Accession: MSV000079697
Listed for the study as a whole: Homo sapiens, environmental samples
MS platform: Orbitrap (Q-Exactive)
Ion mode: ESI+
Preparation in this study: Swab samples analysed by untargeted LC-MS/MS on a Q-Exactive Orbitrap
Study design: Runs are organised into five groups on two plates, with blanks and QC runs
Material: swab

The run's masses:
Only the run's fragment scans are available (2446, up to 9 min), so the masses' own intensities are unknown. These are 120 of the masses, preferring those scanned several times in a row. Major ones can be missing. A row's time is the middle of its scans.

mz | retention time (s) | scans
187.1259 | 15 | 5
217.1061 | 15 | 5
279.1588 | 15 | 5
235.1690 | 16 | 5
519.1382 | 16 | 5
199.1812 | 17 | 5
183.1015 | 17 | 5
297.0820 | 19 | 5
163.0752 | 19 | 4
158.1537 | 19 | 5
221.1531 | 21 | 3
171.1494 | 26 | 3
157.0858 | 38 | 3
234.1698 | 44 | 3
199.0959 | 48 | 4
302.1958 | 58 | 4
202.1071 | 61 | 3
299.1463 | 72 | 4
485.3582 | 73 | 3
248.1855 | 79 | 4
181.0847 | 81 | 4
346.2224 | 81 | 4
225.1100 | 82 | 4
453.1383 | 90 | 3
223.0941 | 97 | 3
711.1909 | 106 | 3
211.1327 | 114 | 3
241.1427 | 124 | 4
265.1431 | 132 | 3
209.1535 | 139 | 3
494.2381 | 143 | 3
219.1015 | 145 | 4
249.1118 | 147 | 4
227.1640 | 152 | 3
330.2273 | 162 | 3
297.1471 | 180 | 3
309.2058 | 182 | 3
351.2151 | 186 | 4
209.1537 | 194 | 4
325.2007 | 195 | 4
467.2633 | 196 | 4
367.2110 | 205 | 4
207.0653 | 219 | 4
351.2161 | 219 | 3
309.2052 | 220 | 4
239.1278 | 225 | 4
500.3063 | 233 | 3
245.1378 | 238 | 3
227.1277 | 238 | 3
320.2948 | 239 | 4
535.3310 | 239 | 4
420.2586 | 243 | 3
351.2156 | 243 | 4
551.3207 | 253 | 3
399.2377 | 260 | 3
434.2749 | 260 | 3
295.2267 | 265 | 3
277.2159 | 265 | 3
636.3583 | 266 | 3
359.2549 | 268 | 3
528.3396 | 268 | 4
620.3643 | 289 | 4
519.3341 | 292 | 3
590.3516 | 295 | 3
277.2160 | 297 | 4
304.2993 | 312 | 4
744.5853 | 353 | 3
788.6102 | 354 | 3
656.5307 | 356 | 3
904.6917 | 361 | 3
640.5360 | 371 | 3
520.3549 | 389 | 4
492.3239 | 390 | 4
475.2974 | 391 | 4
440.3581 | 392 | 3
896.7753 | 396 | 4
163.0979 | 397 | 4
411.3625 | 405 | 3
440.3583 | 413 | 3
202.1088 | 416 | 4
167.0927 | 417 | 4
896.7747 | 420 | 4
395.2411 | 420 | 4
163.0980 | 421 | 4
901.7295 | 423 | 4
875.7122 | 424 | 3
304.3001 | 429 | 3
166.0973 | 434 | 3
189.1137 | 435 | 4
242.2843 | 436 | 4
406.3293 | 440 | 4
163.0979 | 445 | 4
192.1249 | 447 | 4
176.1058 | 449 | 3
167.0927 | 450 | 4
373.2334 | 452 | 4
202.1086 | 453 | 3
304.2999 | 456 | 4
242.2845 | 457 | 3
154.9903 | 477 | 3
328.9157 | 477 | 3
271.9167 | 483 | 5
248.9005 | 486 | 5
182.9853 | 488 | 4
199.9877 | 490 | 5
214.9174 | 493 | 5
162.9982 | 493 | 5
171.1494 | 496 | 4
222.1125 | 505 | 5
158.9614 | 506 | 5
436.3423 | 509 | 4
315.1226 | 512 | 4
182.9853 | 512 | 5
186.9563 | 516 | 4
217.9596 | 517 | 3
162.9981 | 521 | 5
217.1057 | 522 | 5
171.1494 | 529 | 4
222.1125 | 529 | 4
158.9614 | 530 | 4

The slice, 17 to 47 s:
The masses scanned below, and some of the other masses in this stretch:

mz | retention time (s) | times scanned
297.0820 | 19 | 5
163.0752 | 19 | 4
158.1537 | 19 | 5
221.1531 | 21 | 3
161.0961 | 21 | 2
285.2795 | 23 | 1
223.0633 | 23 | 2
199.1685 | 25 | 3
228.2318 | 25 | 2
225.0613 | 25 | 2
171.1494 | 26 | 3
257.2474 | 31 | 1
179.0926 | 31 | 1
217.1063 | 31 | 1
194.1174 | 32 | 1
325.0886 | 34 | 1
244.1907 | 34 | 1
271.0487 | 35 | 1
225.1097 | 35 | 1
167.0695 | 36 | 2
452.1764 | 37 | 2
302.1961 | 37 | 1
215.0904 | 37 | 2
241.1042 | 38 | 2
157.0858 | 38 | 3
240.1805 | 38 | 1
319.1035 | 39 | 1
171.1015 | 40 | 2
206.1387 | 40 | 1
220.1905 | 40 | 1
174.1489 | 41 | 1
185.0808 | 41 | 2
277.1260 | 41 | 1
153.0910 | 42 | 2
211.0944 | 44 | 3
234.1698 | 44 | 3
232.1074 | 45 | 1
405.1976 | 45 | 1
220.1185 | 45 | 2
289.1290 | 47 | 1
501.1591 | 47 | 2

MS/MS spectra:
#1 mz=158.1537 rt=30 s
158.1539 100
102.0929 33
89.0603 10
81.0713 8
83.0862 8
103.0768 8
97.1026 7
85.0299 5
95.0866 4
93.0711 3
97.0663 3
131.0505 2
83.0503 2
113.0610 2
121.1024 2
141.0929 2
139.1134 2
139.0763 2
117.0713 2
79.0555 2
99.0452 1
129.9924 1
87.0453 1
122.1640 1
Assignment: Ion formula probably C9H20NO+.

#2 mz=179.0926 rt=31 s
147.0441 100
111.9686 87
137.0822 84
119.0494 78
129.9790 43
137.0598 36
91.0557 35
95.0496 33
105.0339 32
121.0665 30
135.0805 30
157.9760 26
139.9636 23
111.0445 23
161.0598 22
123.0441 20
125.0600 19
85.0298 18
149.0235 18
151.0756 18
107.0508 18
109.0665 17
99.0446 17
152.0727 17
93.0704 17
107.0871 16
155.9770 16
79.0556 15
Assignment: Ion formula probably C8H11N4O+. A better scan would help confirm this.

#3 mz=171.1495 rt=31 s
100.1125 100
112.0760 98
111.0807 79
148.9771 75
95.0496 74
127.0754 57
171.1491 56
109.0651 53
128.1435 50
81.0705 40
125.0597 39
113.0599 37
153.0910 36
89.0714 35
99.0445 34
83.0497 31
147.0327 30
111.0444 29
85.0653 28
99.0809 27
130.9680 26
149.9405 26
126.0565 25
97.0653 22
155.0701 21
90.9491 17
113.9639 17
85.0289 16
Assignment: Ion formula probably C9H19N2O+. A better scan would help confirm this. Some main peaks are unassigned, so the spectrum may be mixed.

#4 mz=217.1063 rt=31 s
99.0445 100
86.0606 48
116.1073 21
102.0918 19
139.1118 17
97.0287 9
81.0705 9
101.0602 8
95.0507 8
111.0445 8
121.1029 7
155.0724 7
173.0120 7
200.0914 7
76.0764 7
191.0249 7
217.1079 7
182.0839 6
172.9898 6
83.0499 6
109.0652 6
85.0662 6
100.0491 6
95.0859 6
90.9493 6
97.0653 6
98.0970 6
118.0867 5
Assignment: Ion formula probably C9H14N4NaO+. A better scan would help confirm this.

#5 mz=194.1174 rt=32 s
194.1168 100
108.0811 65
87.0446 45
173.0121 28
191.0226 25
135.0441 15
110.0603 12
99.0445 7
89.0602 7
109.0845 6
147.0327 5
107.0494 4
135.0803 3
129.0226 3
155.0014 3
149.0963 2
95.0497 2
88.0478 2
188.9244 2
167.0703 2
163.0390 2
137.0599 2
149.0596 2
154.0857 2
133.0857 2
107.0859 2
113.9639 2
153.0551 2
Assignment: Composition C11H16NO2+; not identified further. A better scan would help confirm this. (p = 0.97).
Peak assignments: 194.1168 precursor; 135.0803 C9H11O+; 135.0441 C8H7O2+; 110.0603 C6H8NO+; 108.0811 C7H10N+; 107.0494 C7H7O+; 99.0445 C5H7O2+; 87.0446 C4H7O2+

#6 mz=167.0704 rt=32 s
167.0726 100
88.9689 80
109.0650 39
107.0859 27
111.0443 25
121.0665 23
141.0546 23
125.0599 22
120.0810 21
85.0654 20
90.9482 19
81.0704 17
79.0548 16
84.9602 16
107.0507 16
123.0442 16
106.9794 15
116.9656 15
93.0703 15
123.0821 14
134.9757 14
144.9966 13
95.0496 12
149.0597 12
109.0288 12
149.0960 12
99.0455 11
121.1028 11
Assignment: Precursor loses H2O to 149.0597, C2H2O to 125.0599, C2H2O3 to 93.0703, C3H2O3 to 81.0704. Fragments with one fitting formula: 141.0546 C7H9O3+, 125.0599 C7H9O2+, 123.0442 C7H7O2+, 111.0443 C6H7O2+, 109.0650 C7H9O+, 109.0288 C6H5O2+, 107.0859 C8H11+, 95.0496 C6H7O+, 93.0703 C7H9+, 85.0654 C5H9O+, 81.0704 C6H9+, 79.0548 C6H7+.

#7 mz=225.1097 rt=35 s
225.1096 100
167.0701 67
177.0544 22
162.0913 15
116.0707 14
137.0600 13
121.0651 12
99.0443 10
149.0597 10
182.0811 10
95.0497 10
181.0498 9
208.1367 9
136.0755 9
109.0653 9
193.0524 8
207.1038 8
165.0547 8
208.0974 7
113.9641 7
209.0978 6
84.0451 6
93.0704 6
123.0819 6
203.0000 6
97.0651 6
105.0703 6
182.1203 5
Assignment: Ion formula probably C10H18NaO4+.

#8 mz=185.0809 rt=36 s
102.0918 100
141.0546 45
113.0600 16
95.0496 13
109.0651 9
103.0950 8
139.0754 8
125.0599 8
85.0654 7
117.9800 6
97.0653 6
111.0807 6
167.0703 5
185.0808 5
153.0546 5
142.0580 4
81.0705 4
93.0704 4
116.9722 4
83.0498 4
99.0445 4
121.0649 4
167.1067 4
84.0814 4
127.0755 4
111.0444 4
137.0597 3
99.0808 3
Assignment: C9H13O4+; most likely C9H12O4 as [M+H]+. No structure assigned. Some main peaks are unassigned, so the spectrum may be mixed.

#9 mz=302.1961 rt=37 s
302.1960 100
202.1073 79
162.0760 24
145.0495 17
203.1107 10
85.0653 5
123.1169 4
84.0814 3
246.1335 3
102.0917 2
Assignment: Likely CC1(C)CC(O)CC(C)(C)N1CCOC(=O)CCC(=O)O (C15H27NO5, [M+H]+). (p = 0.73).
Structure candidates for C15H27NO5 [M+H]+, most likely first: 0.73 CC1(C)CC(O)CC(C)(C)N1CCOC(=O)CCC(=O)O; 0.27 none of these
Peak assignments: 302.1960 precursor; 202.1073 C9H16NO4+; 162.0760 C6H12NO4+; 145.0495 C6H9O4+ (*CCOC(=O)CCC(=O)O); 123.1169 C9H15+; 85.0653 C5H9O+

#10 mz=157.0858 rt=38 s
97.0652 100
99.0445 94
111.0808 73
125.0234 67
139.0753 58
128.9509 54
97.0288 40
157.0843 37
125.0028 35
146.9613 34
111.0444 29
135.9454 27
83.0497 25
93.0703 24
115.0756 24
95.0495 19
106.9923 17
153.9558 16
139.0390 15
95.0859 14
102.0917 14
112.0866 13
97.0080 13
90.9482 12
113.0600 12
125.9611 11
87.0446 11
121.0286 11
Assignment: C8H13O3+; most likely C8H12O3 as [M+H]+. No structure assigned. A better scan would help confirm this. (p = 0.90).
Peak assignments: 157.0843 precursor; 139.0753 C8H11O2+; 115.0756 C6H11O2+; 113.0600 C6H9O2+; 111.0808 C7H11O+; 111.0444 C6H7O2+; 99.0445 C5H7O2+; 97.0652 C6H9O+; 97.0288 C5H5O2+; 95.0859 C7H11+; 95.0495 C6H7O+; 93.0703 C7H9+; 87.0446 C4H7O2+; 83.0497 C5H7O+

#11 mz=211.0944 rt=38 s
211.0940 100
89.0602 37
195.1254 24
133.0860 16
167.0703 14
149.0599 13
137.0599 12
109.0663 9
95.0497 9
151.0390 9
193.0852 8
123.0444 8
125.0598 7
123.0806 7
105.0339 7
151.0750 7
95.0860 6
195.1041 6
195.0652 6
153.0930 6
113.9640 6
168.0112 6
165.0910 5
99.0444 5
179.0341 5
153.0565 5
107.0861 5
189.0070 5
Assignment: Ion formula probably C9H16NaO4+. A better scan would help confirm this.

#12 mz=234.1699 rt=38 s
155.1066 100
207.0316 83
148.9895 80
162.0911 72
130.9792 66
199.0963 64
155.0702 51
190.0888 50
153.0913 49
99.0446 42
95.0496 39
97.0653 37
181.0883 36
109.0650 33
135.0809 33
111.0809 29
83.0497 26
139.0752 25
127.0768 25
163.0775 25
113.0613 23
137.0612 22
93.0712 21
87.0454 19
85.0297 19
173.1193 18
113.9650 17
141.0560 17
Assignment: C11H24NO4+; most likely C11H20O4 as [M+NH4]+. No structure assigned. Some main peaks are unassigned, so the spectrum may be mixed.

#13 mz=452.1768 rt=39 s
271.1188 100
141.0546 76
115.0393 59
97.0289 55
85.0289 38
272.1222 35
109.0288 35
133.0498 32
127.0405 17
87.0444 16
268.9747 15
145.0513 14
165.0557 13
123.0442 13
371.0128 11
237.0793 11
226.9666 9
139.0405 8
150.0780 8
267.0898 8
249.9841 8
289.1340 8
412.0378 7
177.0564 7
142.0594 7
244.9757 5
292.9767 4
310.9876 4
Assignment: [M+NH4]+ of C18H26O12; a weak lead is COc1cc(OC2OC(COC3OCC(O)(CO)C3O)C(O)C(O)C2O)ccc1O or something close to it. (p = 0.51).
Peak assignments: 271.1188 C13H19O6+; 249.9841 C6H4NO10+; 237.0793 C15H11NO2+•; 165.0557 C9H9O3+; 141.0546 C7H9O3+; 133.0498 C5H9O4+; 123.0442 C7H7O2+; 115.0393 C5H7O3+; 109.0288 C6H5O2+; 97.0289 C5H5O2+; 87.0444 C4H7O2+; 85.0289 C4H5O2+

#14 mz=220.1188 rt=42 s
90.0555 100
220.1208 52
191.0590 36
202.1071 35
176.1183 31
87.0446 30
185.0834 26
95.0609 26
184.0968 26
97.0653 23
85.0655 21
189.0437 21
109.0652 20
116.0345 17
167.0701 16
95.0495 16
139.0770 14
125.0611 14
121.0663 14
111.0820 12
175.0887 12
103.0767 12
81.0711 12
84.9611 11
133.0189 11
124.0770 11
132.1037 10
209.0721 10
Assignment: Fragments with one fitting formula: 116.0345 C4H6NO3+, 97.0653 C6H9O+, 95.0609 C5H7N2+, 90.0555 C3H8NO2+, 87.0446 C4H7O2+, 85.0655 C5H9O+.

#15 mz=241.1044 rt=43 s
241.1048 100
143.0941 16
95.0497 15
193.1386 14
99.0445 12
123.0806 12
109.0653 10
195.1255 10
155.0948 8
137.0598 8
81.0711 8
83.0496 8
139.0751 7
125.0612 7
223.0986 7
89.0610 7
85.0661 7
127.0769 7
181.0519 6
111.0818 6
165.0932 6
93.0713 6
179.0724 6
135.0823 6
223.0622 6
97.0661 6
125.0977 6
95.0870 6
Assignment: Composition C10H18NaO5+; not identified further. This ion alone may not settle the call.

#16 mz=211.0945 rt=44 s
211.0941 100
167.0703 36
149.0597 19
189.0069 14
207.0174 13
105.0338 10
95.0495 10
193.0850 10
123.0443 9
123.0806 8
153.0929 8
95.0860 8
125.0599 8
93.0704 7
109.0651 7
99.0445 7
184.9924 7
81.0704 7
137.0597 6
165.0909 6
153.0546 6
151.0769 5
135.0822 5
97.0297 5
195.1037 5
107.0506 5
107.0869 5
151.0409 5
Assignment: Ion formula probably C9H16NaO4+. A better scan would help confirm this.

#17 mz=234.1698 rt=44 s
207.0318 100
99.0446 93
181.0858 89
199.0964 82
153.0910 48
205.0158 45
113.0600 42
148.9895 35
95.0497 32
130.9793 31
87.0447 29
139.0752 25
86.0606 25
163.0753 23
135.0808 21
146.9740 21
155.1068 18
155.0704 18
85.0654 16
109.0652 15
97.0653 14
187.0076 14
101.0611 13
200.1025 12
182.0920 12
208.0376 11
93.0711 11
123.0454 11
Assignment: Ion formula probably C11H24NO4+. Some main peaks are unassigned, so the spectrum may be mixed.

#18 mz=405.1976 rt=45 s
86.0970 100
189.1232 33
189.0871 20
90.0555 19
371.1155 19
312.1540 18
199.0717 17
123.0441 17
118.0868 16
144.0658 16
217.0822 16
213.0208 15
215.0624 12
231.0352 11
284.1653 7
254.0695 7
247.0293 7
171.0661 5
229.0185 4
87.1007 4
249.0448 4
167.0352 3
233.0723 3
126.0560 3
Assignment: C16H29N4O8+; most likely C16H28N4O8 as [M+H]+. No structure assigned. (p = 0.97). Likely class: Polypeptides.
Structure candidates for C16H28N4O8 [M+H]+, most likely first: 0.14 CC(C)CC(NC(=O)C(NC(=O)C(N)CC(=O)O)C(C)O)C(=O)NCC(=O)O (in silico); 0.04 CCC(C)C(NC(=O)C(NC(=O)C(N)CC(=O)O)C(C)O)C(=O)NCC(=O)O (in silico); 0.82 none of these
Peak assignments: 217.0822 C8H13N2O5+; 199.0717 C8H11N2O4+; 189.1232 C8H17N2O3+; 189.0871 C7H13N2O4+; 144.0658 C6H10NO3+; 123.0441 C7H7O2+; 118.0868 C5H12NO2+; 90.0555 C3H8NO2+; 86.0970 C5H12N+

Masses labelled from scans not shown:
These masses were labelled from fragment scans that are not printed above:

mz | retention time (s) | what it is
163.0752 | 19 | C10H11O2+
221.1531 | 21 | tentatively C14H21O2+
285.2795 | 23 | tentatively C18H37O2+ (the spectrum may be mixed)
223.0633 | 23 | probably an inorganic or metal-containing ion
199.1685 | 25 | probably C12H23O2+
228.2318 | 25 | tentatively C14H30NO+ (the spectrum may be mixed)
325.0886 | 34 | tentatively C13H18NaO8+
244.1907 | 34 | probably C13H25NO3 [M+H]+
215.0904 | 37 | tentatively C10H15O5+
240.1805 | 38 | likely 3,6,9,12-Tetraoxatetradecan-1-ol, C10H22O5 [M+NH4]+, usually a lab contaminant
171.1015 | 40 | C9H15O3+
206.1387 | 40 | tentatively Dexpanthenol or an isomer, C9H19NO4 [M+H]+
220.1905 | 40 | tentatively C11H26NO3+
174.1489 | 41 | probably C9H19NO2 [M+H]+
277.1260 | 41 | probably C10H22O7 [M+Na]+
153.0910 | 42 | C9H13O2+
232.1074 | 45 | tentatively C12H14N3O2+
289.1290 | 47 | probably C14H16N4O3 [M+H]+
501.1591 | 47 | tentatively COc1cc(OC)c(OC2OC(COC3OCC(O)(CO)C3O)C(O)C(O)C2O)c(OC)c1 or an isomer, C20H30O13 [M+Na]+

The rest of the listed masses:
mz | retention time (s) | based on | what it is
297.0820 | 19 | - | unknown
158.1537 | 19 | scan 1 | tentatively C9H20NO+
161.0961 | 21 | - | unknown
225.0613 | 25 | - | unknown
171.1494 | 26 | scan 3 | tentatively C9H19N2O+ (the spectrum may be mixed)
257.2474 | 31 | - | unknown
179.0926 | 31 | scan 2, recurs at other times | tentatively C8H11N4O+ (perhaps background, or a peak's tail)
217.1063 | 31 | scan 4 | tentatively C9H14N4NaO+
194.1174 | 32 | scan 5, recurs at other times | probably C11H16NO2+ (perhaps background, or a peak's tail)
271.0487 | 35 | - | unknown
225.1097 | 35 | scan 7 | tentatively C10H18NaO4+
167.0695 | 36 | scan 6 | unknown
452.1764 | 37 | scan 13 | tentatively COc1cc(OC2OC(COC3OCC(O)(CO)C3O)C(O)C(O)C2O)ccc1O or an isomer, C18H26O12 [M+NH4]+
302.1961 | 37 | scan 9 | likely CC1(C)CC(O)CC(C)(C)N1CCOC(=O)CCC(=O)O, C15H27NO5 [M+H]+, usually a lab contaminant
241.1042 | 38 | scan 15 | probably C10H18NaO5+
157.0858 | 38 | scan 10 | probably C8H12O3 [M+H]+
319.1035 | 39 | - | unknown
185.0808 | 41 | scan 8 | probably C9H12O4 [M+H]+ (the spectrum may be mixed)
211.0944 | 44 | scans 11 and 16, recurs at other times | tentatively C9H16NaO4+ (perhaps background, or a peak's tail)
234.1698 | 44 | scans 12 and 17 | probably C11H20O4 [M+NH4]+ (the spectrum may be mixed)
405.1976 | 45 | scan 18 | probably C16H28N4O8 [M+H]+
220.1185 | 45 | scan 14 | unknown